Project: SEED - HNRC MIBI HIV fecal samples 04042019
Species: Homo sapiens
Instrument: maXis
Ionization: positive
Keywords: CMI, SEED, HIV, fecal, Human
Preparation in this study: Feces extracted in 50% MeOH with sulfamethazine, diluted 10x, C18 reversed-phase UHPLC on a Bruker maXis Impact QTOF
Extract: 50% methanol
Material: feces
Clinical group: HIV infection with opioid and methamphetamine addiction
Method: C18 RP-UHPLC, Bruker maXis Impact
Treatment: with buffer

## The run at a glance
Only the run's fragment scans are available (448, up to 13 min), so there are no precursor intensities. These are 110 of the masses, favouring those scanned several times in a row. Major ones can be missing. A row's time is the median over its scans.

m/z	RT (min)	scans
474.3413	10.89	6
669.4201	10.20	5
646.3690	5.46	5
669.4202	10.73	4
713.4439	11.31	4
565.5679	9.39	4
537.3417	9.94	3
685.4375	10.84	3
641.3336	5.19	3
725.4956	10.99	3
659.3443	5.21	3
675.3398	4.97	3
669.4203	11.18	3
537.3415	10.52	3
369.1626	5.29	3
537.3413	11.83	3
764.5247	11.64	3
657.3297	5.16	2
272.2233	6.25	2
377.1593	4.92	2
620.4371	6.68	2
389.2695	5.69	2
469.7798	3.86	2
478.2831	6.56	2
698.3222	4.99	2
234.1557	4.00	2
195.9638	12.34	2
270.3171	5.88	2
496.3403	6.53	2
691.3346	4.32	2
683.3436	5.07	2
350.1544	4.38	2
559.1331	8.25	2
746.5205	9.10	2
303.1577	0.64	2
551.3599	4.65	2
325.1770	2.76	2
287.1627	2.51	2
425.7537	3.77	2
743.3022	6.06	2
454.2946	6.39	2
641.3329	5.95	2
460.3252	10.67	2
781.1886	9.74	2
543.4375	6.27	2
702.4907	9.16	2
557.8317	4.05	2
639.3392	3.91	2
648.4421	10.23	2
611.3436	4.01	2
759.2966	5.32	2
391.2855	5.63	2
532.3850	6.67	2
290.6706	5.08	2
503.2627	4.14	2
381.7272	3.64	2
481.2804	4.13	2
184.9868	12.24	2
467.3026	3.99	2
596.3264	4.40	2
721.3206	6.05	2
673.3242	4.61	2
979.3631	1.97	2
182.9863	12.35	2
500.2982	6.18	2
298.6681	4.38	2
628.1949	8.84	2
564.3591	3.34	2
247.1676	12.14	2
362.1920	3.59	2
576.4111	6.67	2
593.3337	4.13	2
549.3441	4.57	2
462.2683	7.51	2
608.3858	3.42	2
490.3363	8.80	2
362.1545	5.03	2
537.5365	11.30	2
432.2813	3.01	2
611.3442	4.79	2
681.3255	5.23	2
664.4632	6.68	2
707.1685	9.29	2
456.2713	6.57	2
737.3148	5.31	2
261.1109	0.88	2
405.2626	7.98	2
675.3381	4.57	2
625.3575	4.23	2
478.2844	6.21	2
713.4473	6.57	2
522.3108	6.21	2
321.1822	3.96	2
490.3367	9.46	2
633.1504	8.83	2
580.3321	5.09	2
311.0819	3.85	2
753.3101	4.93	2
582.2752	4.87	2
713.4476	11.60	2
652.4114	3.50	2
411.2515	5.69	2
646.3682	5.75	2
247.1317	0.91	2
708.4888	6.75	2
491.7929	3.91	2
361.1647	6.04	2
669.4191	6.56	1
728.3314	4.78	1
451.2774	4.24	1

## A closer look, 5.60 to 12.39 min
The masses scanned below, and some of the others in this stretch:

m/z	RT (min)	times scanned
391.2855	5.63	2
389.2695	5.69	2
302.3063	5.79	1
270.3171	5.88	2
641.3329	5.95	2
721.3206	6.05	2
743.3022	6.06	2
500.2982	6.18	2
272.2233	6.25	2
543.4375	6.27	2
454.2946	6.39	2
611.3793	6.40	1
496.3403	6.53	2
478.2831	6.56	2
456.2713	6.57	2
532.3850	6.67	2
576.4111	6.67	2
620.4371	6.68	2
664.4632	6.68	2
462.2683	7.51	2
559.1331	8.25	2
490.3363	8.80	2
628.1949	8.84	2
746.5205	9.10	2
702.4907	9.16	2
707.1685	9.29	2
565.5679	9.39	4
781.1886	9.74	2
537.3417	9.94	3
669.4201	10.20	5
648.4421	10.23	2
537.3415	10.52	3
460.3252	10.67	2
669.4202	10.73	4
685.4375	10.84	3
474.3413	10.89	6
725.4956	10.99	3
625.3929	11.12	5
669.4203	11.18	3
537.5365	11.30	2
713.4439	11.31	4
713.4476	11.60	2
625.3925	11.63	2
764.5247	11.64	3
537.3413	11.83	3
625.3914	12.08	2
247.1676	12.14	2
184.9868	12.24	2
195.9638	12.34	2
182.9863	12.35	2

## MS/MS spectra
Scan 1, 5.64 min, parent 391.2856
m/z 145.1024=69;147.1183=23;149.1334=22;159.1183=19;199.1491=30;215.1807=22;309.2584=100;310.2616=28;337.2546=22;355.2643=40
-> [M+H]+ of 12-Ketolithocholic acid (C24H38O4); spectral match. OC(=O)CCC(C)C1CCC2C3CCC4CC(O)CCC4(C)C3CC(=O)C12C. Class: Lipids and lipid-like molecules > Steroids and steroid derivatives.
Peak assignments:
- 355.2643 = C24H35O2+ loss of 2 H2O
- 337.2546 = C24H33O+ loss of 3 H2O
- 309.2584 = C23H33+
- 215.1807 = C16H23+
- 199.1491 = C15H19+
- 159.1183 = C12H15+
- 149.1334 = C11H17+
- 147.1183 = C11H15+
- 145.1024 = C11H13+

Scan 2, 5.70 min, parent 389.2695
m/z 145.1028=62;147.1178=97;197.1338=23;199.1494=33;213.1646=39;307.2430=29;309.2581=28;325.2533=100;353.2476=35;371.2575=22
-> The ion is C24H37O4+. (p = 1.00). Likely class: Steroids and steroid derivatives.
Peak assignments:
- 371.2575 = C24H35O3+ loss of H2O
- 353.2476 = C24H33O2+ loss of 2 H2O
- 325.2533 = C23H33O+ loss of CH2O2 + H2O
- 309.2581 = C23H33+ loss of CH4O4
- 307.2430 = C23H31+
- 213.1646 = C16H21+
- 199.1494 = C15H19+
- 197.1338 = C15H17+
- 147.1178 = C11H15+
- 145.1028 = C11H13+

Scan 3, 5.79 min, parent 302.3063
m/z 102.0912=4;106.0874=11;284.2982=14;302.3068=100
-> The ion is C18H40NO2+. (p = 1.00).
Peak assignments:
- 302.3068 = C18H40NO2+ (precursor)
- 284.2982 = C18H38NO+ loss of H2O

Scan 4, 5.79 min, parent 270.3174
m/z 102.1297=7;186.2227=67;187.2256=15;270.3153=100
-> The ion is C18H40N+. (p = 1.00). Likely class: Organonitrogen compounds.
Peak assignments:
- 270.3153 = C18H40N+ (precursor)
- 186.2227 = C12H28N+ loss of C6H12
- 102.1297 = C6H16N+

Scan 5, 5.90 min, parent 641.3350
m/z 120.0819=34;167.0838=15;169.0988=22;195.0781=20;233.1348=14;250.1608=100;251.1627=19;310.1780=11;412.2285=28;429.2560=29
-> [M+H]+ of C37H44N4O6; a weak lead is Cc1cccc(C)c1OCC(=O)NC(Cc1ccccc1)C(O)CC(Cc1ccccc1)NC(=O)C(C(C)C)n1ccc(=O)[nH]c1=O or something close to it. (p = 0.51).
Peak assignments:
- 310.1780 = C15H24N3O4+
- 250.1608 = C18H20N+
- 233.1348 = C18H17+
- 195.0781 = C9H11N2O3+
- 169.0988 = C8H13N2O2+
- 167.0838 = C8H11N2O2+
- 120.0819 = C8H10N+
Candidates for C37H44N4O6 [M+H]+, with the chance of each:
- Cc1cccc(C)c1OCC(=O)NC(Cc1ccccc1)C(O)CC(Cc1ccccc1)NC(=O)C(C(C)C)n1ccc(=O)[nH]c1=O, p=0.40
- something else, p=0.60

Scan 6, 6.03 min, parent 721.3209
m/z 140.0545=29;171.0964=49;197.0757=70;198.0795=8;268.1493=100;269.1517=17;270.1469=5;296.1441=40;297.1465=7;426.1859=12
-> Level 2: Ritonavir | C37H48N6O5S2 | [M+H]+ | CC(C)c1nc(CN(C)C(=O)NC(C(=O)NC(Cc2ccccc2)CC(O)C(Cc2ccccc2)NC(=O)OCc2cncs2)C(C)C)cs1. Compound class: Organic acids and derivatives / Carboxylic acids and derivatives.
Peak assignments:
- 270.1469 = C12H20N3O4+
- 268.1493 = C13H22N3OS+ from *C(NC(=O)N(C)Cc1csc(C(C)C)n1)C(C)C
- 197.0757 = C9H13N2OS+ from *C(=O)N(C)Cc1csc(C(C)C)n1
- 171.0964 = C8H15N2S+ from *N(C)Cc1csc(C(C)C)n1
- 140.0545 = C7H10NS+ from *Cc1csc(C(C)C)n1

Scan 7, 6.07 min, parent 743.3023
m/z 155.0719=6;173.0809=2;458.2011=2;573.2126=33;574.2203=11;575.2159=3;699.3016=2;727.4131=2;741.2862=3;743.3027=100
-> Appears at about the same time as scan 6, and the two masses fit one molecule, C37H48N6O5S2, as [M+H]+ there and [M+Na]+ here. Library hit: Ritonavir; C37H48N6O5S2; [M+Na]+; CC(C)c1nc(CN(C)C(=O)NC(C(=O)NC(Cc2ccccc2)CC(O)C(Cc2ccccc2)NC(=O)OCc2cncs2)C(C)C)cs1. Belongs to Organic acids and derivatives > Carboxylic acids and derivatives.

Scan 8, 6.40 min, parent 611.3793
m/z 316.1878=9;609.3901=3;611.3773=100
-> C31H56NaO10+; most likely C31H56O10 as [M+Na]+. No structure assigned. This ion alone may not settle the call. (p = 0.91)

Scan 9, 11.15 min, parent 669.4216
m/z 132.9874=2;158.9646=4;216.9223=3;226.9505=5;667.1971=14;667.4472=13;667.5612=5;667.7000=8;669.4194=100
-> Tentative composition C34H62NaO11+. This ion alone may not settle the call.

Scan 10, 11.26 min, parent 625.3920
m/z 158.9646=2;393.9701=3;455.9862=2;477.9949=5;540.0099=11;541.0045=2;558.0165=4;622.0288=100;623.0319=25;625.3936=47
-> Tentative composition C32H58NaO10+. This ion alone may not settle the call. Some main peaks are unassigned, so the spectrum may be mixed.

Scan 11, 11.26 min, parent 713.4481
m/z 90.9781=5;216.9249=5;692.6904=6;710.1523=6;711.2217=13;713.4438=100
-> Tentative composition C36H66NaO12+. This ion alone may not settle the call.

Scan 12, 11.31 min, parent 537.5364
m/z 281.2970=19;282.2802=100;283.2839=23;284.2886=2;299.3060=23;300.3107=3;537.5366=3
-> [M+H]+ of C34H68N2O2; a weak lead is N-[2-(hexadecanoylamino)ethyl]hexadecanamide, CCCCCCCCCCCCCCCC(=O)NCCNC(=O)CCCCCCCCCCCCCCC or something close to it. (p = 0.68). Likely class: Fatty Acyls.
Peak assignments:
- 537.5366 = C34H69N2O2+ (precursor)
- 299.3060 = C18H39N2O+
- 282.2802 = C18H36NO+
- 281.2970 = C18H37N2+

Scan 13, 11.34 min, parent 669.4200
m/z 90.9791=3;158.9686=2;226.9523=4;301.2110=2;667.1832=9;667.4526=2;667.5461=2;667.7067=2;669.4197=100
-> Tentative composition C34H62NaO11+. This ion alone may not settle the call.

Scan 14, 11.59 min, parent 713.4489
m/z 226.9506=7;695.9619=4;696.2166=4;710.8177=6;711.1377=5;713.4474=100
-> Tentative composition C36H66NaO12+. This ion alone may not settle the call.

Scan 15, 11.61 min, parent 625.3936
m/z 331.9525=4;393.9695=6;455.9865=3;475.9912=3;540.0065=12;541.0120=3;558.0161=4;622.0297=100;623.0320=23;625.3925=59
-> The ion is C32H58NaO10+. This ion alone may not settle the call. Some main peaks are unassigned, so the spectrum may be mixed.

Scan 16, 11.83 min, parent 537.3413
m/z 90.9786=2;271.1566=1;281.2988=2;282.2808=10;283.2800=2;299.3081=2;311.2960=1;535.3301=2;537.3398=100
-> Tentative composition C28H50NaO8+. This ion alone may not settle the call.

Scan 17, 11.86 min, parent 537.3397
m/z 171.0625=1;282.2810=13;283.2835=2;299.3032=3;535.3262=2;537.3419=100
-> Tentative composition C28H50NaO8+. This ion alone may not settle the call.

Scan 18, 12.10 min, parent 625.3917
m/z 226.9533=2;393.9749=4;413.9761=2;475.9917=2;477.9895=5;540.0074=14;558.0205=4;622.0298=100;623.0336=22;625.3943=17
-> The ion is C32H58NaO10+. This ion alone may not settle the call. Some main peaks are unassigned, so the spectrum may be mixed.

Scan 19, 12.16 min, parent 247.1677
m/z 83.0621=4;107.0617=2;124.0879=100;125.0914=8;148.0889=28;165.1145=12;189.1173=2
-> Tentative composition C12H19N6+. (p = 0.74).
Peak assignments:
- 165.1145 = C8H13N4+ loss of C4H6N2
- 148.0889 = C8H10N3+ loss of C4H9N3
- 124.0879 = C6H10N3+
- 83.0621 = C4H7N2+

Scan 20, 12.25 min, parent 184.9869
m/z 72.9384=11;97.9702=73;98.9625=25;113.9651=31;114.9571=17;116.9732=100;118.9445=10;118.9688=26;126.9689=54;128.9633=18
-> Reads as inorganic or metal-containing ion. (p = 0.80)

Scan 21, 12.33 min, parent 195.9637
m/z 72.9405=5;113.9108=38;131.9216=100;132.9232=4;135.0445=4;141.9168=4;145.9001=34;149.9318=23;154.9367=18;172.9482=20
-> Reads as inorganic or metal-containing ion. (p = 0.80)

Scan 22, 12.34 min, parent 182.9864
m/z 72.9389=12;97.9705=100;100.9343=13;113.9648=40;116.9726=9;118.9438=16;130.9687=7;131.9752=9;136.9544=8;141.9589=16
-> Reads as inorganic or metal-containing ion. (p = 0.80)

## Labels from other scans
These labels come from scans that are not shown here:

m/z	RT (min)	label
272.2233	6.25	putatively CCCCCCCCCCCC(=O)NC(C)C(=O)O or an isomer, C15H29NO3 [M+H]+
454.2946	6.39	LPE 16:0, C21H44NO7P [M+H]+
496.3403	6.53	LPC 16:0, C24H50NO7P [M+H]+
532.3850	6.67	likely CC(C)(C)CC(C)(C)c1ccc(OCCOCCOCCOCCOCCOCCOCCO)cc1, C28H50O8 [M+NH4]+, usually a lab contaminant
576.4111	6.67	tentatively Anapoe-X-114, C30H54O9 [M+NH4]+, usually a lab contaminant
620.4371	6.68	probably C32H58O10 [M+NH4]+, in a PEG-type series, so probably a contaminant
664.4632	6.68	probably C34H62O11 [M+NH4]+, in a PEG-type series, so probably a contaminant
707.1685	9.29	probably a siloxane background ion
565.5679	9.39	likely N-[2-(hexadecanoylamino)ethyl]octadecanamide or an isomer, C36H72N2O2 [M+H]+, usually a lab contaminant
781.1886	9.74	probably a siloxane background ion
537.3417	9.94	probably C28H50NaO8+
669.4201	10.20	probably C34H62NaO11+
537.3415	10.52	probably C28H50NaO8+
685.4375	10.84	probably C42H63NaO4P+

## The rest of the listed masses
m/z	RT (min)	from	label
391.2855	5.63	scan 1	putatively 12-Ketolithocholic acid, C24H38O4 [M+H]+
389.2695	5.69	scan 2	C24H37O4+
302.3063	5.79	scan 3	C18H40NO2+
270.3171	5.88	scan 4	C18H40N+
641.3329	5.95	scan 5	tentatively Cc1cccc(C)c1OCC(=O)NC(Cc1ccccc1)C(O)CC(Cc1ccccc1)NC(=O)C(C(C)C)n1ccc(=O)[nH]c1=O or an isomer, C37H44N4O6 [M+H]+
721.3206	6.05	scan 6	putatively Ritonavir, C37H48N6O5S2 [M+H]+
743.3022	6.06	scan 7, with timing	probably [M+Na]+ of the molecule that gives 721.3206 (putatively Ritonavir)
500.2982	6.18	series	probably an ethoxylated polymer, in a series 44.026 Da apart in neutral mass
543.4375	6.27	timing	probably [2M+H]+ of the molecule that gives 272.2233 (putatively CCCCCCCCCCCC(=O)NC(C)C(=O)O or an isomer)
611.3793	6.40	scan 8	probably C31H56O10 [M+Na]+
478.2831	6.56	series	probably an ethoxylated polymer, in a series 44.026 Da apart in neutral mass
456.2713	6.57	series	probably an ethoxylated polymer, in a series 44.026 Da apart in neutral mass
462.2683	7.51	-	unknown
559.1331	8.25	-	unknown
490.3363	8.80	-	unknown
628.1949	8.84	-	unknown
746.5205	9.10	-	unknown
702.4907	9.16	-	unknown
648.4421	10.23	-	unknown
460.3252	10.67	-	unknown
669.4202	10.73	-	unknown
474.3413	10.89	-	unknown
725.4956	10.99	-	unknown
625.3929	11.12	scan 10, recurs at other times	tentatively C32H58NaO10+ (the spectrum may be mixed) (perhaps background, or a peak's tail)
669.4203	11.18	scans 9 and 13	tentatively C34H62NaO11+
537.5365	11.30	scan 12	tentatively N-[2-(hexadecanoylamino)ethyl]hexadecanamide or an isomer, C34H68N2O2 [M+H]+, usually a lab contaminant
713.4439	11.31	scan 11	tentatively C36H66NaO12+
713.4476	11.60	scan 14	tentatively C36H66NaO12+
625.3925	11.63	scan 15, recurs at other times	probably C32H58NaO10+ (the spectrum may be mixed) (perhaps background, or a peak's tail)
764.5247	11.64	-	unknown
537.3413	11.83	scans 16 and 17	tentatively C28H50NaO8+
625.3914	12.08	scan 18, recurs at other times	probably C32H58NaO10+ (the spectrum may be mixed) (perhaps background, or a peak's tail)
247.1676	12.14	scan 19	tentatively C12H19N6+
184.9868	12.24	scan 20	probably an inorganic or metal-containing ion
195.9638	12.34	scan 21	probably an inorganic or metal-containing ion
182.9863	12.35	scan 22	probably an inorganic or metal-containing ion

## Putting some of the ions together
- At 6.05 min, 2 masses probably come from one molecule, putatively Ritonavir (C37H48N6O5S2): 721.3206 [M+H]+ and 743.3022 [M+Na]+.
- At 6.25 min, 2 masses probably come from one molecule, putatively CCCCCCCCCCCC(=O)NC(C)C(=O)O or an isomer (C15H29NO3): 272.2233 [M+H]+ and 543.4375 [2M+H]+.